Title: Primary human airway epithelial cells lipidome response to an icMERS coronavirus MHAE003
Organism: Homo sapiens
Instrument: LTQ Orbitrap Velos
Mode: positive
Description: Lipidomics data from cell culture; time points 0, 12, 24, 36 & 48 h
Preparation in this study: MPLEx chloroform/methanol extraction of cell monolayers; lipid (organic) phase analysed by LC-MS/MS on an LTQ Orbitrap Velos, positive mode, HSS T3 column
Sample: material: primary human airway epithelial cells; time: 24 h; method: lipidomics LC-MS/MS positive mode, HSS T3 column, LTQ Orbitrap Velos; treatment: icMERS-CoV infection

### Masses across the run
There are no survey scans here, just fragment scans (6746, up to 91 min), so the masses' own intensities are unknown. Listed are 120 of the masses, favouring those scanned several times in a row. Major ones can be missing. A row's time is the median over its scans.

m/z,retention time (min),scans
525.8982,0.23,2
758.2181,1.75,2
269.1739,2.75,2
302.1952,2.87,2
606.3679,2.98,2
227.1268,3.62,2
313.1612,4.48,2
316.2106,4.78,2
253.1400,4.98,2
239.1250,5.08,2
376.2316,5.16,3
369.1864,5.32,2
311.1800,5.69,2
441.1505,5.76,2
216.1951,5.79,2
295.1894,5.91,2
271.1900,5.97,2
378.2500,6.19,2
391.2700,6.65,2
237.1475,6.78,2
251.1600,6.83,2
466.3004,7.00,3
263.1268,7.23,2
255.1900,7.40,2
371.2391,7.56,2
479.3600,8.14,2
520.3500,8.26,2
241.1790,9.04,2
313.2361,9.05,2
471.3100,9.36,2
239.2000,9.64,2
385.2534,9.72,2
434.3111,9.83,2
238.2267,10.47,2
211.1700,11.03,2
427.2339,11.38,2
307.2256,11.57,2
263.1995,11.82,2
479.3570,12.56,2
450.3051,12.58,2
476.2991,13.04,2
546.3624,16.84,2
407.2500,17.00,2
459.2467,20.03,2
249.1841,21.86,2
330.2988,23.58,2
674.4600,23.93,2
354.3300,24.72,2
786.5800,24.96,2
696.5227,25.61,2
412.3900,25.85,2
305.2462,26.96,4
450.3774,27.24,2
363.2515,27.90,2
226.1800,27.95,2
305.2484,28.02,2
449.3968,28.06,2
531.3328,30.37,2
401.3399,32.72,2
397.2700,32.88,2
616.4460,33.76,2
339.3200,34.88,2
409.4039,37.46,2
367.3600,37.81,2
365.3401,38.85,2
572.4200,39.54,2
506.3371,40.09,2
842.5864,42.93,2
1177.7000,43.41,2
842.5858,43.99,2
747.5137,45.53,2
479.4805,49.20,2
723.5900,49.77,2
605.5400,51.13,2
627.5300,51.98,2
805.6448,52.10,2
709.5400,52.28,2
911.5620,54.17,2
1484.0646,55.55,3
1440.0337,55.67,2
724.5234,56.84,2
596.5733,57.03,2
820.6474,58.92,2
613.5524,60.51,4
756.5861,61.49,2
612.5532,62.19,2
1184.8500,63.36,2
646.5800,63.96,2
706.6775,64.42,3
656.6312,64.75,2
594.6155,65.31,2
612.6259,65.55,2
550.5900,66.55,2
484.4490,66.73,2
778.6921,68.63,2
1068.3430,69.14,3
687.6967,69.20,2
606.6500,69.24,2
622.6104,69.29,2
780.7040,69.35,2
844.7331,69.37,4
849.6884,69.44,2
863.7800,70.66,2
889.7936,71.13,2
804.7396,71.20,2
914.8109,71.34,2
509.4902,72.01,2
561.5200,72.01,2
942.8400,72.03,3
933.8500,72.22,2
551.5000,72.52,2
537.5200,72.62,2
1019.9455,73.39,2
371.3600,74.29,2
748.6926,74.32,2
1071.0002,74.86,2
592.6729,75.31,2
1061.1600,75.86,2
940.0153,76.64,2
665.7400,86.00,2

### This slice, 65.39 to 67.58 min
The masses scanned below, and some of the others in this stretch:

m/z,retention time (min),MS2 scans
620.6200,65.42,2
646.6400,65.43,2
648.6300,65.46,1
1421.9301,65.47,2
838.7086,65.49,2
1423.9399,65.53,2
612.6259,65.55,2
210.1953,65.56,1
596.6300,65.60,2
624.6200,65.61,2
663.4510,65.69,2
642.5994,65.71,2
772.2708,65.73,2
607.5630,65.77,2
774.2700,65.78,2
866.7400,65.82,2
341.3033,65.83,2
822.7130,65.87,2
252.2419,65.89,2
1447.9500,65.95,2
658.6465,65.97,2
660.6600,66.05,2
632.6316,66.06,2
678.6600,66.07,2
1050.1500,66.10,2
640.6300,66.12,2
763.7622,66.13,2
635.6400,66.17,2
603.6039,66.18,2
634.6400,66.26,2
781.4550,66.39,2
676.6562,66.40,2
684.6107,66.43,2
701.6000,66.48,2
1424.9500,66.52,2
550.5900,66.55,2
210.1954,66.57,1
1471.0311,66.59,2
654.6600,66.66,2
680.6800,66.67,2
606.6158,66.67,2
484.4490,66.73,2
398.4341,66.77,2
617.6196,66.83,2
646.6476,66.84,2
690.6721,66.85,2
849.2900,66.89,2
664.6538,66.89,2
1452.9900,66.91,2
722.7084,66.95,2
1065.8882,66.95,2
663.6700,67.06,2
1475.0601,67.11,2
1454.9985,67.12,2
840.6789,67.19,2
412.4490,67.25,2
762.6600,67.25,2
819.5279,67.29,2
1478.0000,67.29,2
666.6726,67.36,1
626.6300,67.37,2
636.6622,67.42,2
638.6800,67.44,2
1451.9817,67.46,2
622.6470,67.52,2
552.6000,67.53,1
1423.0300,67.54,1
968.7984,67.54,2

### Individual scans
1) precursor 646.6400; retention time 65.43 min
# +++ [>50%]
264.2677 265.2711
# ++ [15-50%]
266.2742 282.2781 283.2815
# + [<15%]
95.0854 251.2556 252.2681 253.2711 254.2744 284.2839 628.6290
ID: Best ion formula, uncertain: C43H82NO2+. What was isolated is the M+2 isotope of that ion.

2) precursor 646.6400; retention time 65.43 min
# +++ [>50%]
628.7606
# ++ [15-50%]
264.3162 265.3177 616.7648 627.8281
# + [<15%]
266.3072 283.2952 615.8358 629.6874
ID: Reads as inorganic or metal-containing ion. (p = 0.80)

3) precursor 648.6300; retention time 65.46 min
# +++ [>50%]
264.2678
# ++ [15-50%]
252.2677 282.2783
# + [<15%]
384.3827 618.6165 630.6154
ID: Ion C42H82NO3+, likely [M+H]+ of C42H81NO3; structure open. (p = 0.96). Likely class: Sphingolipids.
Peak assignments:
- 252.2677 C17H34N+
- 264.2678 C18H34N+
- 282.2783 C18H36NO+
- 618.6165 C41H80NO2+ (loss of CH2O)
- 630.6154 C42H80NO2+ (loss of H2O)

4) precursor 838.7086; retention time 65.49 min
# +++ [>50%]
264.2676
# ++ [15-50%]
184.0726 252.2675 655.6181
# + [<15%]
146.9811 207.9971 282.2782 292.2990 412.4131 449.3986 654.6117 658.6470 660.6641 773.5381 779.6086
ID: Lipid: HexCer 18:1;O2/26:1 (C50H95NO8, [M+H]+).
Peak assignments:
- 252.2675 C17H34N+
- 264.2676 C18H34N+
- 282.2782 C18H36NO+
- 292.2990 C20H38N+
- 655.6181 C41H83O5+ (loss of C9H13NO3)
- 658.6470 C44H84NO2+ (loss of C6H12O6)
- 660.6641 C44H86NO2+ (loss of C6H10O6)

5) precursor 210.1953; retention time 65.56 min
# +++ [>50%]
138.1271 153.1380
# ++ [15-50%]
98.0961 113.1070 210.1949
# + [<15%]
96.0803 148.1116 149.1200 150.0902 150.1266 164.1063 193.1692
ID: Ion C12H24N3+, likely [M+H]+ of C12H23N3; structure open. (p = 0.85).
Peak assignments:
- 96.0803 C6H10N+ (loss of C6H14N2)
- 98.0961 C6H12N+ (loss of C6H12N2)
- 113.1070 C6H13N2+ (loss of C6H11N)
- 138.1271 C9H16N+ (loss of C3H8N2)
- 153.1380 C9H17N2+ (loss of C3H7N)
- 193.1692 C12H21N2+ (loss of NH3)
- 210.1949 C12H24N3+ (precursor)

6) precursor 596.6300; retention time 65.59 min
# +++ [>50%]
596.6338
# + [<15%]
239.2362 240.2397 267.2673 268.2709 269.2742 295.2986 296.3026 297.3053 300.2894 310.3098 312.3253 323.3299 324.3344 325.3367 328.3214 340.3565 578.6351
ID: Reads as inorganic or metal-containing ion. A better scan would help confirm this. (p = 0.75)

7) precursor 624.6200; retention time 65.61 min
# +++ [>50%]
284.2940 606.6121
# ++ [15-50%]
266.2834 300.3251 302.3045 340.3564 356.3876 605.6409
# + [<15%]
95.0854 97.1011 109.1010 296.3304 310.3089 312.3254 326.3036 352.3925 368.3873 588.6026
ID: Mass differences fit H2O to 606.6121. Low-mass fragments fit 109.1010 C8H13+, 97.1011 C7H13+, 95.0854 C7H11+.

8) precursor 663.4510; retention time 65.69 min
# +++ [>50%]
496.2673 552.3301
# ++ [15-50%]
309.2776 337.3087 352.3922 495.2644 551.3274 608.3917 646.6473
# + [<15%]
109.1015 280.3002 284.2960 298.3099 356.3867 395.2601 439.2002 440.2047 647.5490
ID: Composition C42H64O4P+; not identified further. Some main peaks are unassigned, so the spectrum may be mixed.

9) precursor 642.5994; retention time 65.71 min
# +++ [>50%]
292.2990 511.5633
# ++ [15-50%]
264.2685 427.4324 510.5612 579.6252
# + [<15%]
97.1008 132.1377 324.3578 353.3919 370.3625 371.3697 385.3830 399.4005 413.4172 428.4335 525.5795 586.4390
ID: A weak lead: Cer 39:0;O4, C39H79NO5, [M+H]+. (p = 0.66).
Peak assignments:
- 97.1008 C7H13+
- 132.1377 C7H18NO+
- 264.2685 C18H34N+
- 292.2990 C20H38N+
- 510.5612 C34H72NO+ (loss of C5H8O4)

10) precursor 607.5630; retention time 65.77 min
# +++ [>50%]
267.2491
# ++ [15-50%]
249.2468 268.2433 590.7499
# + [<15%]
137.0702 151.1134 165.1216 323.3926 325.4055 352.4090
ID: Composition C39H75O4+; not identified further. A better scan would help confirm this.

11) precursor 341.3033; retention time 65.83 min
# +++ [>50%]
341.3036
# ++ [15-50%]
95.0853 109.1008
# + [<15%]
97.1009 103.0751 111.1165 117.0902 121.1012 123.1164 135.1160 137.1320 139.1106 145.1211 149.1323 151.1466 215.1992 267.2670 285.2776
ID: Composition C21H41O3+; not identified further. (p = 1.00).
Peak assignments:
- 95.0853 C7H11+
- 97.1009 C7H13+
- 103.0751 C5H11O2+
- 109.1008 C8H13+
- 111.1165 C8H15+
- 117.0902 C6H13O2+
- 121.1012 C9H13+
- 123.1164 C9H15+
- 135.1160 C10H15+
- 137.1320 C10H17+
- 149.1323 C11H17+
- 267.2670 C18H35O+ (loss of C3H6O2)
- 285.2776 C18H37O2+ (loss of C3H4O)
- 341.3036 C21H41O3+ (precursor)

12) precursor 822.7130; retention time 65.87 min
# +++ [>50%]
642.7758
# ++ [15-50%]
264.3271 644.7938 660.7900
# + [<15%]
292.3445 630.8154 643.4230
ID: Composition C50H96NO7+; not identified further. A better scan would help confirm this. Some main peaks are unassigned, so the spectrum may be mixed.

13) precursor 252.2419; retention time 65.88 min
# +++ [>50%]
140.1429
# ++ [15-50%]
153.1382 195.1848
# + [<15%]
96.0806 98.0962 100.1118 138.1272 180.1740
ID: Ion C15H30N3+, likely [M+H]+ of C15H29N3; structure open. (p = 0.98).
Peak assignments:
- 96.0806 C6H10N+ (loss of C9H20N2)
- 98.0962 C6H12N+ (loss of C9H18N2)
- 138.1272 C9H16N+ (loss of C6H14N2)
- 140.1429 C9H18N+ (loss of C6H12N2)
- 153.1382 C9H17N2+ (loss of C6H13N)
- 180.1740 C12H22N+ (loss of C3H8N2)
- 195.1848 C12H23N2+ (loss of C3H7N)

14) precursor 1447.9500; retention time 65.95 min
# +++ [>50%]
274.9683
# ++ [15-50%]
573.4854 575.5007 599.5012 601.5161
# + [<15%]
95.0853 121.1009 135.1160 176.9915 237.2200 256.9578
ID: Best ion formula, uncertain: C79H142NaO17P2+. (p = 0.66).
Peak assignments:
- 95.0853 C7H11+
- 256.9578 C3H8NaO8P2+
- 274.9683 C3H10NaO9P2+

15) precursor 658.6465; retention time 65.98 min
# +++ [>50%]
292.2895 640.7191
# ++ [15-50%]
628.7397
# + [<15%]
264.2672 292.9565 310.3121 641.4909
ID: Composition C44H84NO2+; not identified further. A better scan would help confirm this. Some main peaks are unassigned, so the spectrum may be mixed.

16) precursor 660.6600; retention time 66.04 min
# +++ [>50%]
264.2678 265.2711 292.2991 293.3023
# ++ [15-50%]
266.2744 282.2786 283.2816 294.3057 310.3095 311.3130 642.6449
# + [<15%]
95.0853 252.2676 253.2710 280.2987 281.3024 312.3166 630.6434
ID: Fragments are those of a ceramide. Mass fits Cer 44:1;O2, C44H87NO3, as [M+H-H2O]+.
Peak assignments:
- 95.0853 C7H11+
- 252.2676 C17H34N+
- 264.2678 C18H34N+
- 280.2987 C19H38N+
- 282.2786 C18H36NO+
- 292.2991 C20H38N+
- 310.3095 C20H40NO+

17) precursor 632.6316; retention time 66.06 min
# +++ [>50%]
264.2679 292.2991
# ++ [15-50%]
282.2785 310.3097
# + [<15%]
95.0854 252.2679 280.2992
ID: Cer 42:1;O2, C42H83NO3, [M+H-H2O]+; ceramide by its class-specific fragments.
Peak assignments:
- 252.2679 C17H34N+
- 264.2679 C18H34N+
- 280.2992 C19H38N+
- 282.2785 C18H36NO+
- 292.2991 C20H38N+
- 310.3097 C20H40NO+

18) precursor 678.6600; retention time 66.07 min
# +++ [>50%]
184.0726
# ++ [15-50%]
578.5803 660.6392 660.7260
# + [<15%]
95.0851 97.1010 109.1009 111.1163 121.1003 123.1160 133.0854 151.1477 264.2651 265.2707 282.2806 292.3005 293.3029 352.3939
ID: Low-mass fragments fit 151.1477 C11H19+, 123.1160 C9H15+, 121.1003 C9H13+, 111.1163 C8H15+, 109.1009 C8H13+, 97.1010 C7H13+, 95.0851 C7H11+.

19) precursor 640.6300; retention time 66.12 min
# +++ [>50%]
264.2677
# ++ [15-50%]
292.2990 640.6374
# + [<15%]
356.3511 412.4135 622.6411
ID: Ranked ion formulas (unconfirmed): C39H82N3O3+, score 0.16.

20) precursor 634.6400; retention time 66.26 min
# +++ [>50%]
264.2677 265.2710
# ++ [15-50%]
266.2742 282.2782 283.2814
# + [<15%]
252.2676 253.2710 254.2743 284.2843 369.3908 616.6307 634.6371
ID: Reads as inorganic or metal-containing ion. A better scan would help confirm this. (p = 0.75)

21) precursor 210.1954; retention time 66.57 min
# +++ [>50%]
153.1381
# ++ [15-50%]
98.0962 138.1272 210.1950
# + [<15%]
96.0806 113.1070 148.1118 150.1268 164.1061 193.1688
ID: Ion C12H24N3+, likely [M+H]+ of C12H23N3; structure open. (p = 0.85).
Peak assignments:
- 96.0806 C6H10N+ (loss of C6H14N2)
- 98.0962 C6H12N+ (loss of C6H12N2)
- 113.1070 C6H13N2+ (loss of C6H11N)
- 138.1272 C9H16N+ (loss of C3H8N2)
- 150.1268 C10H16N+ (loss of C2H8N2)
- 153.1381 C9H17N2+ (loss of C3H7N)
- 193.1688 C12H21N2+ (loss of NH3)
- 210.1950 C12H24N3+ (precursor)

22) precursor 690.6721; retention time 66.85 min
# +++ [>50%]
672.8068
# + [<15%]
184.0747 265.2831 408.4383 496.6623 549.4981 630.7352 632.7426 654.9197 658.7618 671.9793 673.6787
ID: Reads as inorganic or metal-containing ion. (p = 0.65)

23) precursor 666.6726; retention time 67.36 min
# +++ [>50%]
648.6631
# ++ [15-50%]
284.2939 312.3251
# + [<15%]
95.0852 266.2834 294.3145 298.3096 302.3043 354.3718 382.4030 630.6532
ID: A weak lead: Cer 43:0;O2, C43H87NO3, [M+H]+. (p = 0.53).
Peak assignments:
- 266.2834 C18H36N+
- 284.2939 C18H38NO+
- 294.3145 C20H40N+
- 302.3043 C18H40NO2+
- 312.3251 C20H42NO+
- 354.3718 C23H48NO+
- 382.4030 C25H52NO+
- 630.6532 C43H84NO+ (loss of 2 H2O)
- 648.6631 C43H86NO2+ (loss of H2O)

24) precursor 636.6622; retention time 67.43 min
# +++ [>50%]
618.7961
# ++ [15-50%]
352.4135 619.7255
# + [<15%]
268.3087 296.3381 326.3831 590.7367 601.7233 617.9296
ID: Composition C42H86NO2+; not identified further. A better scan would help confirm this.

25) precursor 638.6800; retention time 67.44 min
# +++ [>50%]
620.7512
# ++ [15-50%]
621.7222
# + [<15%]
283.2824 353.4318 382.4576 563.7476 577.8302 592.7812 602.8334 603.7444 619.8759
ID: Reads as inorganic or metal-containing ion. (p = 0.65)

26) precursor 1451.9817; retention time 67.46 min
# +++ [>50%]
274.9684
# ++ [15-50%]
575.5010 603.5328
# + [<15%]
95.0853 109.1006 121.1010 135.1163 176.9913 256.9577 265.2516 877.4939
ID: Ion C79H146NaO17P2+, likely [M+Na]+ of C79H146O17P2; structure open. (p = 0.79). Likely class: Glycerophospholipids.
Peak assignments:
- 95.0853 C7H11+
- 135.1163 C10H15+
- 256.9577 C3H8NaO8P2+
- 265.2516 C18H33O+
- 274.9684 C3H10NaO9P2+

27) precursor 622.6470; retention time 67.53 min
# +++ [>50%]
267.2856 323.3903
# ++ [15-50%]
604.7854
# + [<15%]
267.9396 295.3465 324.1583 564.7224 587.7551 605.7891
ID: Best ion formula, uncertain: C41H84NO2+. Some main peaks are unassigned, so the spectrum may be mixed.

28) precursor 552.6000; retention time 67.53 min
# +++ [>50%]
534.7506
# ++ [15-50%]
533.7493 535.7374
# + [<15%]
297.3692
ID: Reads as inorganic or metal-containing ion. (p = 0.65)

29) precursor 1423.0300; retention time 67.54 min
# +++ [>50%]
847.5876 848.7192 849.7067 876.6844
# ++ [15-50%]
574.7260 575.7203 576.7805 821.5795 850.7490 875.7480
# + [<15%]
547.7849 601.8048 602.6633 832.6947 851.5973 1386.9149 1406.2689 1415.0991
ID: Best ion formula, uncertain: C77H150NO17P2+. Some main peaks are unassigned, so the spectrum may be mixed.

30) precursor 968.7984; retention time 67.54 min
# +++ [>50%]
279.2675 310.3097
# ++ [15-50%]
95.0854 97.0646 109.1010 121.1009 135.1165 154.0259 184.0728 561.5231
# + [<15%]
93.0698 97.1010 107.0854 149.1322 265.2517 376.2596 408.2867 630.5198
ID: Ion C57H111NO8P+, likely [M+H]+ of C57H110NO8P; structure open. (p = 0.76).
Peak assignments:
- 93.0698 C7H9+
- 95.0854 C7H11+
- 97.0646 C6H9O+
- 97.1010 C7H13+
- 107.0854 C8H11+
- 109.1010 C8H13+
- 121.1009 C9H13+
- 135.1165 C10H15+
- 149.1322 C11H17+
- 154.0259 C3H9NO4P+
- 184.0728 C5H15NO4P+
- 265.2517 C18H33O+
- 279.2675 C19H35O+
- 310.3097 C20H40NO+
- 376.2596 C19H39NO4P+
- 561.5231 C37H69O3+
- 630.5198 C36H73NO5P+
Ranked candidates for C57H110NO8P [M+H]+:
- 0.10 CCCCCCCCC=CCCCCCCCC(=O)OC(COC=CCCCCCCCCCCCCCC)COP(=O)(O)OCCNC(=O)CCCCCCCCCCCCCCCCC
- 0.90 none of these

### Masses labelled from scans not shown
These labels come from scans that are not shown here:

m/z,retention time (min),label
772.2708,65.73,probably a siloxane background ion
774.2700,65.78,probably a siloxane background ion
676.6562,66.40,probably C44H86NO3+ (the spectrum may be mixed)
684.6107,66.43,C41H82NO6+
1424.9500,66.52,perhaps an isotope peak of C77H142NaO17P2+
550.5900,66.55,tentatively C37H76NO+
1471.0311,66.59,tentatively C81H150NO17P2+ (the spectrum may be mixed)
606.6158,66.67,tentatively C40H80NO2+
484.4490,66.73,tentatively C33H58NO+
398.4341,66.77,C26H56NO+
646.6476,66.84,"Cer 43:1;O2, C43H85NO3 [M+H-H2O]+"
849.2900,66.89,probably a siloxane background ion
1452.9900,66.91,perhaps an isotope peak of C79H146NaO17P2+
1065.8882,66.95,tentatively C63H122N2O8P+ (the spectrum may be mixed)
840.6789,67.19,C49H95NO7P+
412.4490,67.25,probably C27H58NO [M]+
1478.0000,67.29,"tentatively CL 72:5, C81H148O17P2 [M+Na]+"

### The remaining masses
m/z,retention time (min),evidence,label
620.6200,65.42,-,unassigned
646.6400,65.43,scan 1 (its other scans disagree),perhaps an isotope peak of C43H82NO2+
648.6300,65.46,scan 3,probably C42H81NO3 [M+H]+
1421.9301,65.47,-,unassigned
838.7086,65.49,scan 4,"HexCer 18:1;O2/26:1, C50H95NO8 [M+H]+"
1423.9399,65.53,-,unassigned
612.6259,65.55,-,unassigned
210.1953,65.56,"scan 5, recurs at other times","probably C12H23N3 [M+H]+ (perhaps background, or a peak's tail)"
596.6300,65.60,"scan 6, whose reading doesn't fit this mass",unassigned
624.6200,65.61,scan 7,unassigned
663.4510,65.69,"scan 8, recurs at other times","probably C42H64O4P+ (the spectrum may be mixed) (perhaps background, or a peak's tail)"
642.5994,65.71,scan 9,"tentatively Cer 39:0;O4, C39H79NO5 [M+H]+"
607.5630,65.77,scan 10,probably C39H75O4+
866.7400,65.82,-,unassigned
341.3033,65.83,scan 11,C21H41O3+
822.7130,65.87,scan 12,probably C50H96NO7+ (the spectrum may be mixed)
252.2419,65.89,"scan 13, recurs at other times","probably C15H29N3 [M+H]+ (perhaps background, or a peak's tail)"
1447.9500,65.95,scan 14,tentatively C79H142NaO17P2+
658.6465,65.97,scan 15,probably C44H84NO2+ (the spectrum may be mixed)
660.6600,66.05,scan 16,"Cer 44:1;O2, C44H87NO3 [M+H-H2O]+"
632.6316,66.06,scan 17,"Cer 42:1;O2, C42H83NO3 [M+H-H2O]+"
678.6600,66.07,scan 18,unassigned
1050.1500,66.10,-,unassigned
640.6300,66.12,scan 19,unassigned
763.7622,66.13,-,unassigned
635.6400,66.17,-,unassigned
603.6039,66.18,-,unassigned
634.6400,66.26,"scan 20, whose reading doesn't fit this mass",unassigned
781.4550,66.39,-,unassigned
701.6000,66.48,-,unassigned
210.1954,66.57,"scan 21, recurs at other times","probably C12H23N3 [M+H]+ (perhaps background, or a peak's tail)"
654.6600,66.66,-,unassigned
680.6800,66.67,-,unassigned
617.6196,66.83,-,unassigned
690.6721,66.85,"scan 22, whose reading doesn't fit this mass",unassigned
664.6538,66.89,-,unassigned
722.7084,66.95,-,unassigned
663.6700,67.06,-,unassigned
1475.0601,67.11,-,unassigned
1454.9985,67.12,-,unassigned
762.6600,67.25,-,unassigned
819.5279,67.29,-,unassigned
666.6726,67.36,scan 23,"tentatively Cer 43:0;O2, C43H87NO3 [M+H]+"
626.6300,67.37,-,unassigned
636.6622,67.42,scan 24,probably C42H86NO2+
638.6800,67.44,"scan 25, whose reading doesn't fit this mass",unassigned
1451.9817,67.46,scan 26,probably C79H146O17P2 [M+Na]+
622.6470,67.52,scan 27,tentatively C41H84NO2+ (the spectrum may be mixed)
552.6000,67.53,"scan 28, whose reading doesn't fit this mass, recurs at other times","unassigned (perhaps background, or a peak's tail)"
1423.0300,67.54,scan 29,tentatively C77H150NO17P2+ (the spectrum may be mixed)
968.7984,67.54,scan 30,probably C57H110NO8P [M+H]+